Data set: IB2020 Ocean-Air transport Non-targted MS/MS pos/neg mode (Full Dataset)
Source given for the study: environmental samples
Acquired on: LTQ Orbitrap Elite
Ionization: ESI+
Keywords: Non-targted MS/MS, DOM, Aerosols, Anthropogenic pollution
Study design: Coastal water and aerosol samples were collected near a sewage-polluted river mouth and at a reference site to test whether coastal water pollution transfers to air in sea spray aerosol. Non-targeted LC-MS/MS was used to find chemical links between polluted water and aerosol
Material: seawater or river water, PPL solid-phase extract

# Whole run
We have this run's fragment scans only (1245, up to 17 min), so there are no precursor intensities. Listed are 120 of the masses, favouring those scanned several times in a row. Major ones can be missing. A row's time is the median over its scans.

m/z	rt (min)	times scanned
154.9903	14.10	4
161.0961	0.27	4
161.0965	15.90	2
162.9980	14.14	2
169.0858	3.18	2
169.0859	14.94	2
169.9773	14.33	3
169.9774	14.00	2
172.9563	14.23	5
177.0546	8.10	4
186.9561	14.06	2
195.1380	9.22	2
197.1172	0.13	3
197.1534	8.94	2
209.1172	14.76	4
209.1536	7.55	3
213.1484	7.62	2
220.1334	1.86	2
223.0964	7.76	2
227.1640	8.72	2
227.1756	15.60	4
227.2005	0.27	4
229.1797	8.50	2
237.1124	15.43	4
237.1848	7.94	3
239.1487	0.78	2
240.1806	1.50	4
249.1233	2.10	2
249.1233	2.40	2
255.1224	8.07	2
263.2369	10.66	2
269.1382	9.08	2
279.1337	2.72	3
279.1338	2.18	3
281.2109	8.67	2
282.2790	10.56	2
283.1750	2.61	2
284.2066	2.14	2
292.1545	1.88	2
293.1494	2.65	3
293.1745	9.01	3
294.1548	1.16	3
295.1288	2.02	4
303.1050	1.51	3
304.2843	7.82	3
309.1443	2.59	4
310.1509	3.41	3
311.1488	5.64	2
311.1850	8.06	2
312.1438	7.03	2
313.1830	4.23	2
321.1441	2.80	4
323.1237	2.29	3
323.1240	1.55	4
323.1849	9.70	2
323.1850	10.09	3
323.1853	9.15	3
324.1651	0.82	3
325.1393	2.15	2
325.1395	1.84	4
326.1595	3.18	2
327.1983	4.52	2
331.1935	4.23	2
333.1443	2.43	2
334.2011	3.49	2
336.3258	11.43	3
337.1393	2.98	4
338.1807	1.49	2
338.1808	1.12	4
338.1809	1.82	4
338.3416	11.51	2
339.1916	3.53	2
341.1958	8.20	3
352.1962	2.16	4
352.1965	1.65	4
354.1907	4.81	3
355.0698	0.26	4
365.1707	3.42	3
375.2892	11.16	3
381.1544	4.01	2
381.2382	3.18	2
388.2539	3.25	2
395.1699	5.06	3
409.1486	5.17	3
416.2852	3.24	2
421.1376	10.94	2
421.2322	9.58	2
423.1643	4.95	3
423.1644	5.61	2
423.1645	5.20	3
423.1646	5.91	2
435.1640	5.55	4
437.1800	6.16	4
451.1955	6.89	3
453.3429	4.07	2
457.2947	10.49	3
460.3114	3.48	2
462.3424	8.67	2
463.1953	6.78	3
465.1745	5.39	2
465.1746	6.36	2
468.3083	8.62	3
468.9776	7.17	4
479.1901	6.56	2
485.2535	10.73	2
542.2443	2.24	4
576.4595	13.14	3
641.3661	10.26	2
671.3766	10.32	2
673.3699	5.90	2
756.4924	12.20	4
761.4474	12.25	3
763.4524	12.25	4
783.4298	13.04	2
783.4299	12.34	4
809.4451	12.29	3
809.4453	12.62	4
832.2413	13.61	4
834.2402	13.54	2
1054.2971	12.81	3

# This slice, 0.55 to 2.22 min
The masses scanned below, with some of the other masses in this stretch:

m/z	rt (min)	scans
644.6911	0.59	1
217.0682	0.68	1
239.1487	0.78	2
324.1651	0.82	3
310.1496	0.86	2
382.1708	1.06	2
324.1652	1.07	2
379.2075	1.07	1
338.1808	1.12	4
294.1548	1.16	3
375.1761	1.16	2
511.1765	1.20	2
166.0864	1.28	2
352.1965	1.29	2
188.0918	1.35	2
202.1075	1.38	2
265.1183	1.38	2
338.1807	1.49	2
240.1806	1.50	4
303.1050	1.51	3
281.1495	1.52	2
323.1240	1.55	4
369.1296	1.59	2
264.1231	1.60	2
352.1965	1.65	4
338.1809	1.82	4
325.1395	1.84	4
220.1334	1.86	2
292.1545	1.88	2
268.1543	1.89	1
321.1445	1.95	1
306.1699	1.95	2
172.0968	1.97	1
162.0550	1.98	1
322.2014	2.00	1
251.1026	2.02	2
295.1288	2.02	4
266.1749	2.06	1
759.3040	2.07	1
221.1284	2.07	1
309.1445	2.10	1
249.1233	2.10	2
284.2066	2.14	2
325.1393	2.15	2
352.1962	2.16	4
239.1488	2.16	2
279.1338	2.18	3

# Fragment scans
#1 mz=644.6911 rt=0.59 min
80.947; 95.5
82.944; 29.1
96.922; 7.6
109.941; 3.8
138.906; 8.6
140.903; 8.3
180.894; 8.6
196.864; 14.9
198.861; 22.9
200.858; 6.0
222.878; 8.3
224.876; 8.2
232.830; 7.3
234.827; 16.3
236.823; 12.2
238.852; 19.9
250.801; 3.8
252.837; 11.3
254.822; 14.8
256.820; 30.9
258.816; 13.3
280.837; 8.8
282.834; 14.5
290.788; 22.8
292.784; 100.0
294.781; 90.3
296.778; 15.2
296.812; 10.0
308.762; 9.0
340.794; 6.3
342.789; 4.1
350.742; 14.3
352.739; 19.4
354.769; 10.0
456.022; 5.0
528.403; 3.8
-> Reads as inorganic or metal-containing ion. (p = 0.65)

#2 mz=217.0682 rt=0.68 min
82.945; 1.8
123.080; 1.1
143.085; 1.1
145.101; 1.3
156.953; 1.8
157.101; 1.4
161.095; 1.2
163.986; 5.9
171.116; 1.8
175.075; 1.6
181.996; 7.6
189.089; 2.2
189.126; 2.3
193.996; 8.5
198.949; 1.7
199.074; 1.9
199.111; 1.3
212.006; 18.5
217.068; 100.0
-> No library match. Formula: undetermined. Low-mass fragments fit 157.101 C12H13+, 145.101 C11H13+, 143.085 C11H11+.

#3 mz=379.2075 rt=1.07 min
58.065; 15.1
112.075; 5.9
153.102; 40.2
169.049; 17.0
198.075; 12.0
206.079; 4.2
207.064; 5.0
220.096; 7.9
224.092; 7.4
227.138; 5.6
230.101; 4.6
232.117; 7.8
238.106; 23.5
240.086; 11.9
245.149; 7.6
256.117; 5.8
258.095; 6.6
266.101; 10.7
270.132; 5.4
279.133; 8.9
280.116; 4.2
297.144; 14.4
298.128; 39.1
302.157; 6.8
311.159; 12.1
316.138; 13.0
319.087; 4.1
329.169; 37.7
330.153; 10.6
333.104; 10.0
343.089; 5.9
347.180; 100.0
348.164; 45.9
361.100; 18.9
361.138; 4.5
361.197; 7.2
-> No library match. Formula candidates: C16H31N2O8+, score 0.89. The first would be C16H30N2O8 as [M+H]+. Assuming C16H31N2O8+: assigned ions: 348.164 C15H26NO8+, 347.180 C15H27N2O7+, 330.153 C15H24NO7+, 329.169 C15H25N2O6+, 316.138 C14H22NO7+, 311.159 C15H23N2O5+, 298.128 C14H20NO6+, 297.144 C14H21N2O5+, 280.116 C14H18NO5+, 279.133 C14H19N2O4+, 270.132 C13H20NO5+, 266.101 C13H16NO5+, 245.149 C11H21N2O4+, 232.117 C10H18NO5+, 230.101 C10H16NO5+, 227.138 C11H19N2O3+, 207.064 C11H11O4+, 206.079 C11H12NO3+, 198.075 C9H12NO4+, 169.049 C8H9O4+, 153.102 C8H13N2O+, 112.075 C6H10NO+, 58.065 C3H8N+. Losses from the precursor: CH5N to 348.164, CH4O to 347.180.

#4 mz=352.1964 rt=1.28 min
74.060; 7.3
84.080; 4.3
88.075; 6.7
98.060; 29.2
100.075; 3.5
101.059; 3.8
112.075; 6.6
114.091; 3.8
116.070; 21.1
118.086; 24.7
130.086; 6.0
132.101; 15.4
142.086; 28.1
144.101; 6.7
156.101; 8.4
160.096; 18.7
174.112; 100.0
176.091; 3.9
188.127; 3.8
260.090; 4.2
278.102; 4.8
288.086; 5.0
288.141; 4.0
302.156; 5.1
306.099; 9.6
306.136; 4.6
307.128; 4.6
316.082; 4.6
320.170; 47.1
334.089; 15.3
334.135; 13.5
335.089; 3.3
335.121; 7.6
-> Ion C15H30NO8+, likely [M+H]+ of C15H29NO8; structure open. (p = 0.76).
Peak assignments: 74.060 C3H8NO+ | 84.080 C5H10N+ | 88.075 C4H10NO+ | 98.060 C5H8NO+ | 112.075 C6H10NO+ | 116.070 C5H10NO2+ | 118.086 C5H12NO2+ | 130.086 C6H12NO2+ | 132.101 C6H14NO2+ | 142.086 C7H12NO2+ | 144.101 C7H14NO2+ | 156.101 C8H14NO2+ (loss of C7H16O6) | 160.096 C7H14NO3+ (loss of C8H16O5) | 174.112 C8H16NO3+ (loss of C7H14O5) | 320.170 C14H26NO7+ (loss of CH4O)

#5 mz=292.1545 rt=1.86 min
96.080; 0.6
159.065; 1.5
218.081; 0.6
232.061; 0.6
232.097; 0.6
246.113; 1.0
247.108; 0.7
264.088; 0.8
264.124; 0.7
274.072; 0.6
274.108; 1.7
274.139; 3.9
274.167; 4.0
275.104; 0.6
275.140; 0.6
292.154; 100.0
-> Best ion formula, uncertain: C16H22NO4+. A better scan would help confirm this.

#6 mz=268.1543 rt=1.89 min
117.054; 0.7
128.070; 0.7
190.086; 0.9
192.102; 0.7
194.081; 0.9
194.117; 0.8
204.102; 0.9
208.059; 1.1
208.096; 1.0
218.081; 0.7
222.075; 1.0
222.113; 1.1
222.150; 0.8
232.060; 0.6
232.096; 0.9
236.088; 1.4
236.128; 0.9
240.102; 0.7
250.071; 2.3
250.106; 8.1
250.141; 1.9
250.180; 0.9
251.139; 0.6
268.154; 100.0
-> Composition C14H22NO4+; not identified further. This ion alone may not settle the call.

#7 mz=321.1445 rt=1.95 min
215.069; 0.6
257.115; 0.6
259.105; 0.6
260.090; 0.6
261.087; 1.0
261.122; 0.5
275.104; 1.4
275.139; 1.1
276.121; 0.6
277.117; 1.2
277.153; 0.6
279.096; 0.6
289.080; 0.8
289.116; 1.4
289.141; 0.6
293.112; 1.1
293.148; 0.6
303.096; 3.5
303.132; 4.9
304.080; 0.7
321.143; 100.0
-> Composition C16H21N2O5+; not identified further.

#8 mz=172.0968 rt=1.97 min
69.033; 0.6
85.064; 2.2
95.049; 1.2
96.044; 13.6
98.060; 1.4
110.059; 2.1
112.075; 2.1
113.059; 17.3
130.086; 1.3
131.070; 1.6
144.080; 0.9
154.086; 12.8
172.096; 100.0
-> Composition C8H14NO3+; not identified further. (p = 0.98).
Peak assignments: 85.064 C5H9O+ (loss of C3H5NO2) | 95.049 C6H7O+ (loss of C2H7NO2) | 96.044 C5H6NO+ (loss of C3H8O2) | 98.060 C5H8NO+ (loss of C3H6O2) | 110.059 C6H8NO+ (loss of C2H6O2) | 112.075 C6H10NO+ (loss of C2H4O2) | 113.059 C6H9O2+ (loss of C2H5NO) | 130.086 C6H12NO2+ (loss of C2H2O) | 131.070 C6H11O3+ (loss of C2H3N) | 154.086 C8H12NO2+ (loss of H2O) | 172.096 C8H14NO3+ (precursor)

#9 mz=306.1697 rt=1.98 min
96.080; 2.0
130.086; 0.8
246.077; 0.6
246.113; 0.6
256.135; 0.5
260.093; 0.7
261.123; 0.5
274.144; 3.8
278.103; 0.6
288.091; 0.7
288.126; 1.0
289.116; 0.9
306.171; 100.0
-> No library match. Formula: undetermined. Low-mass fragments fit 130.086 C6H12NO2+, 96.080 C6H10N+.

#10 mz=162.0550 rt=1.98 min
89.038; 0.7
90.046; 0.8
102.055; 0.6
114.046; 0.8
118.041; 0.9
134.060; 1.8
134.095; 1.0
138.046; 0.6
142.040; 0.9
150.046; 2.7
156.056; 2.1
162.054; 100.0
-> Best ion formula, uncertain: C9H8NO2+.

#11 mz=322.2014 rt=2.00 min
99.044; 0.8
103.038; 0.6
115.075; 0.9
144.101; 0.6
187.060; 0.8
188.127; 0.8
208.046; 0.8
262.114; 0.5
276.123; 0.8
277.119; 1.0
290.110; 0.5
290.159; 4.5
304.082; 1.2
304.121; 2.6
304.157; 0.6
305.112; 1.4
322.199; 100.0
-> Best ion formula, uncertain: C18H28NO4+. A better scan would help confirm this.

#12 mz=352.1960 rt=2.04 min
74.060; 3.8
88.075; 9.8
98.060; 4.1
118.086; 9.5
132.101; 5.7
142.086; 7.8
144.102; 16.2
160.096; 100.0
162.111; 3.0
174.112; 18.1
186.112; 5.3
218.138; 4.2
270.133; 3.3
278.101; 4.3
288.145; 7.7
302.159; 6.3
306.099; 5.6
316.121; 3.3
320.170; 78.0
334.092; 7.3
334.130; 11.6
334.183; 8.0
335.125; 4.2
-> Ion C15H30NO8+, likely [M+H]+ of C15H29NO8; structure open. (p = 0.96).
Peak assignments: 88.075 C4H10NO+ | 98.060 C5H8NO+ | 118.086 C5H12NO2+ | 132.101 C6H14NO2+ | 142.086 C7H12NO2+ | 144.102 C7H14NO2+ | 160.096 C7H14NO3+ (loss of C8H16O5) | 174.112 C8H16NO3+ (loss of C7H14O5) | 186.112 C9H16NO3+ (loss of C6H14O5) | 218.138 C10H20NO4+ (loss of C5H10O4) | 302.159 C14H24NO6+ | 320.170 C14H26NO7+ (loss of CH4O)

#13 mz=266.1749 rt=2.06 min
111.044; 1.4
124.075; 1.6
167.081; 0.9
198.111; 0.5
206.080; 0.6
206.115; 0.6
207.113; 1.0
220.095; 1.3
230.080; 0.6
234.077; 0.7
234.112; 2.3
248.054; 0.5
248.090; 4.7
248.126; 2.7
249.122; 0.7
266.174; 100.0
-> Best ion formula, uncertain: C15H24NO3+. A better scan would help confirm this.

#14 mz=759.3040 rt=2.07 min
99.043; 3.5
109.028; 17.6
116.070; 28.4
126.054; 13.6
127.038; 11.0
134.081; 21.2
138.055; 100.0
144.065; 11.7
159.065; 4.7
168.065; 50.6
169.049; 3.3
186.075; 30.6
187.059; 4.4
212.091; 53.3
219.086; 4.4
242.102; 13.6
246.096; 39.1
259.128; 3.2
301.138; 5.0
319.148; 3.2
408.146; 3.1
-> Ion C30H51N2O20+, likely [M+H]+ of C30H50N2O20; structure open. (p = 0.77).
Peak assignments: 109.028 C6H5O2+ | 116.070 C5H10NO2+ | 126.054 C6H8NO2+ | 127.038 C6H7O3+ | 134.081 C5H12NO3+ | 138.055 C7H8NO2+ | 144.065 C6H10NO3+ | 159.065 C7H11O4+ | 168.065 C8H10NO3+ | 186.075 C8H12NO4+ | 187.059 C8H11O5+ | 212.091 C10H14NO4+ | 219.086 C9H15O6+ | 242.102 C11H16NO5+ | 246.096 C10H16NO6+ | 301.138 C13H21N2O6+

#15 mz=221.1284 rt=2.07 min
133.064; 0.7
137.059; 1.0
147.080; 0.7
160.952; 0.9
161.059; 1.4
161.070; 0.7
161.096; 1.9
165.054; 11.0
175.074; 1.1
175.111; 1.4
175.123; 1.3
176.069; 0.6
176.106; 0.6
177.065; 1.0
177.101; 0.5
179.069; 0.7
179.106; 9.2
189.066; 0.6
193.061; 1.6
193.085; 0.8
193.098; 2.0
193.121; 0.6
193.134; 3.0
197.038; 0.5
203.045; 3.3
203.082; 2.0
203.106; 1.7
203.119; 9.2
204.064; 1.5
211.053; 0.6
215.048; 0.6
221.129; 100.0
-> Ion C12H17N2O2+, likely [M+H]+ of C12H16N2O2; structure open.

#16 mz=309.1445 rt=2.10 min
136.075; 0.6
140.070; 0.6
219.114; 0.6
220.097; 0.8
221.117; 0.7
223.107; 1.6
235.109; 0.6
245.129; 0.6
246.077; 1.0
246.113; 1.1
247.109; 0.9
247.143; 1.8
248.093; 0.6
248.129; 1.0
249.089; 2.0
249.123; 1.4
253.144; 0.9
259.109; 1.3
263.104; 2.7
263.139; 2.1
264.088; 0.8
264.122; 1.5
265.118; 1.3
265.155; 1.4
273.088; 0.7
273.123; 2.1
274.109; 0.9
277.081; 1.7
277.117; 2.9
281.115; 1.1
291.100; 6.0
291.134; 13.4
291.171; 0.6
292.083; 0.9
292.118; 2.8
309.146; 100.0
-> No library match. Formula: undetermined. Losses from the precursor: NH3 to 292.118, CH4O to 277.117, 2 H2O to 273.123, CH2O2 to 263.139.

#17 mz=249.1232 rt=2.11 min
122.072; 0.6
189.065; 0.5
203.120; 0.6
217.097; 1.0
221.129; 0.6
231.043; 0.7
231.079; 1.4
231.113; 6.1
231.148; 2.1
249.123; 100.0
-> Ion C13H17N2O3+, likely [M+H]+ of C13H16N2O3; structure open. (p = 0.70).
Peak assignments: 189.065 C10H9N2O2+ (loss of C3H8O) | 217.097 C12H13N2O2+ (loss of CH4O) | 231.113 C13H15N2O2+ (loss of H2O) | 249.123 C13H17N2O3+ (precursor)

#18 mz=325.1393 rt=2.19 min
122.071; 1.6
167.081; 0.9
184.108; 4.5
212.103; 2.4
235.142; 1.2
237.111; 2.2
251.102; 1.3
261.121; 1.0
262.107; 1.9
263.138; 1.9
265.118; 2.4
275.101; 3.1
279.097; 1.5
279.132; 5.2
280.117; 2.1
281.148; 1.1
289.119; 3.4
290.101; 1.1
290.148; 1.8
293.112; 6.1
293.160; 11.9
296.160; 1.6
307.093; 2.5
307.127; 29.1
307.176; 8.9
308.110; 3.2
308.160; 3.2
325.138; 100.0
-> Ion C15H21N2O6+, likely [M+H]+ of C15H20N2O6; structure open. (p = 0.81).
Peak assignments: 237.111 C13H17O4+ (loss of C2H4N2O2) | 251.102 C12H15N2O4+ (loss of C3H6O2) | 262.107 C14H16NO4+ (loss of CH5NO2) | 263.138 C14H19N2O3+ (loss of CH2O3) | 265.118 C13H17N2O4+ (loss of C2H4O2) | 275.101 C14H15N2O4+ | 279.097 C13H15N2O5+ (loss of C2H6O) | 279.132 C14H19N2O4+ (loss of CH2O2) | 280.117 C14H18NO5+ (loss of CH3NO) | 293.112 C14H17N2O5+ (loss of CH4O) | 307.127 C15H19N2O5+ (loss of H2O) | 325.138 C15H21N2O6+ (precursor)

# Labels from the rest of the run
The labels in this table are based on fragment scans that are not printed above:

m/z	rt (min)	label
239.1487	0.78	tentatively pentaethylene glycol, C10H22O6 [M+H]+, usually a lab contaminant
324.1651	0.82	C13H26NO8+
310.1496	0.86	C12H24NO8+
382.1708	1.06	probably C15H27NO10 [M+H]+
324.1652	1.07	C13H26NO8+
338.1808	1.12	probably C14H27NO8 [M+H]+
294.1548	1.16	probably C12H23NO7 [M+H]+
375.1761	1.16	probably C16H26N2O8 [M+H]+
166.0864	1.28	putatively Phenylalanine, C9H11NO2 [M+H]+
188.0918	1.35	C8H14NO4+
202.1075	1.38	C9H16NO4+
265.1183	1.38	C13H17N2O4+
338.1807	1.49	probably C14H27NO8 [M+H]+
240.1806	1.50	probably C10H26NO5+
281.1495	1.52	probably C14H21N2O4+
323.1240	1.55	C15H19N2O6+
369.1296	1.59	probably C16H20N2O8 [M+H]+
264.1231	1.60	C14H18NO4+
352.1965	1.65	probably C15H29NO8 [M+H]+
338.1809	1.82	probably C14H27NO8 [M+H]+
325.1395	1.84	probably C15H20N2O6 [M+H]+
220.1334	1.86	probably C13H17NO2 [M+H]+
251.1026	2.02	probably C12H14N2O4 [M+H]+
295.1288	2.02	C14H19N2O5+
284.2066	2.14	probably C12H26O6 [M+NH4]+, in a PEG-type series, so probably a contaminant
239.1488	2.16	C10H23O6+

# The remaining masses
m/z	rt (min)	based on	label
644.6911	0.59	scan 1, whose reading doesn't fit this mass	unknown
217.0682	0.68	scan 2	unknown
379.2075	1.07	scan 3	unknown
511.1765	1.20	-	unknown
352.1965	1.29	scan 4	probably C15H29NO8 [M+H]+
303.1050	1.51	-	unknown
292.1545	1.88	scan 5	tentatively C16H22NO4+
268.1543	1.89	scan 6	probably C14H22NO4+
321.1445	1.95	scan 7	probably C16H21N2O5+
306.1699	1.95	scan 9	unknown
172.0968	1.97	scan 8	C8H14NO3+
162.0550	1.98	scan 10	tentatively C9H8NO2+
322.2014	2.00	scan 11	tentatively C18H28NO4+
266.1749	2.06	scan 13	tentatively C15H24NO3+
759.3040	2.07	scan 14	probably C30H50N2O20 [M+H]+
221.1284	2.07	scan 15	probably C12H16N2O2 [M+H]+
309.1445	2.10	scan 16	unknown
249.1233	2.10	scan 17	probably C13H16N2O3 [M+H]+
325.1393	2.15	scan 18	probably C15H20N2O6 [M+H]+
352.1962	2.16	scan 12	probably C15H29NO8 [M+H]+
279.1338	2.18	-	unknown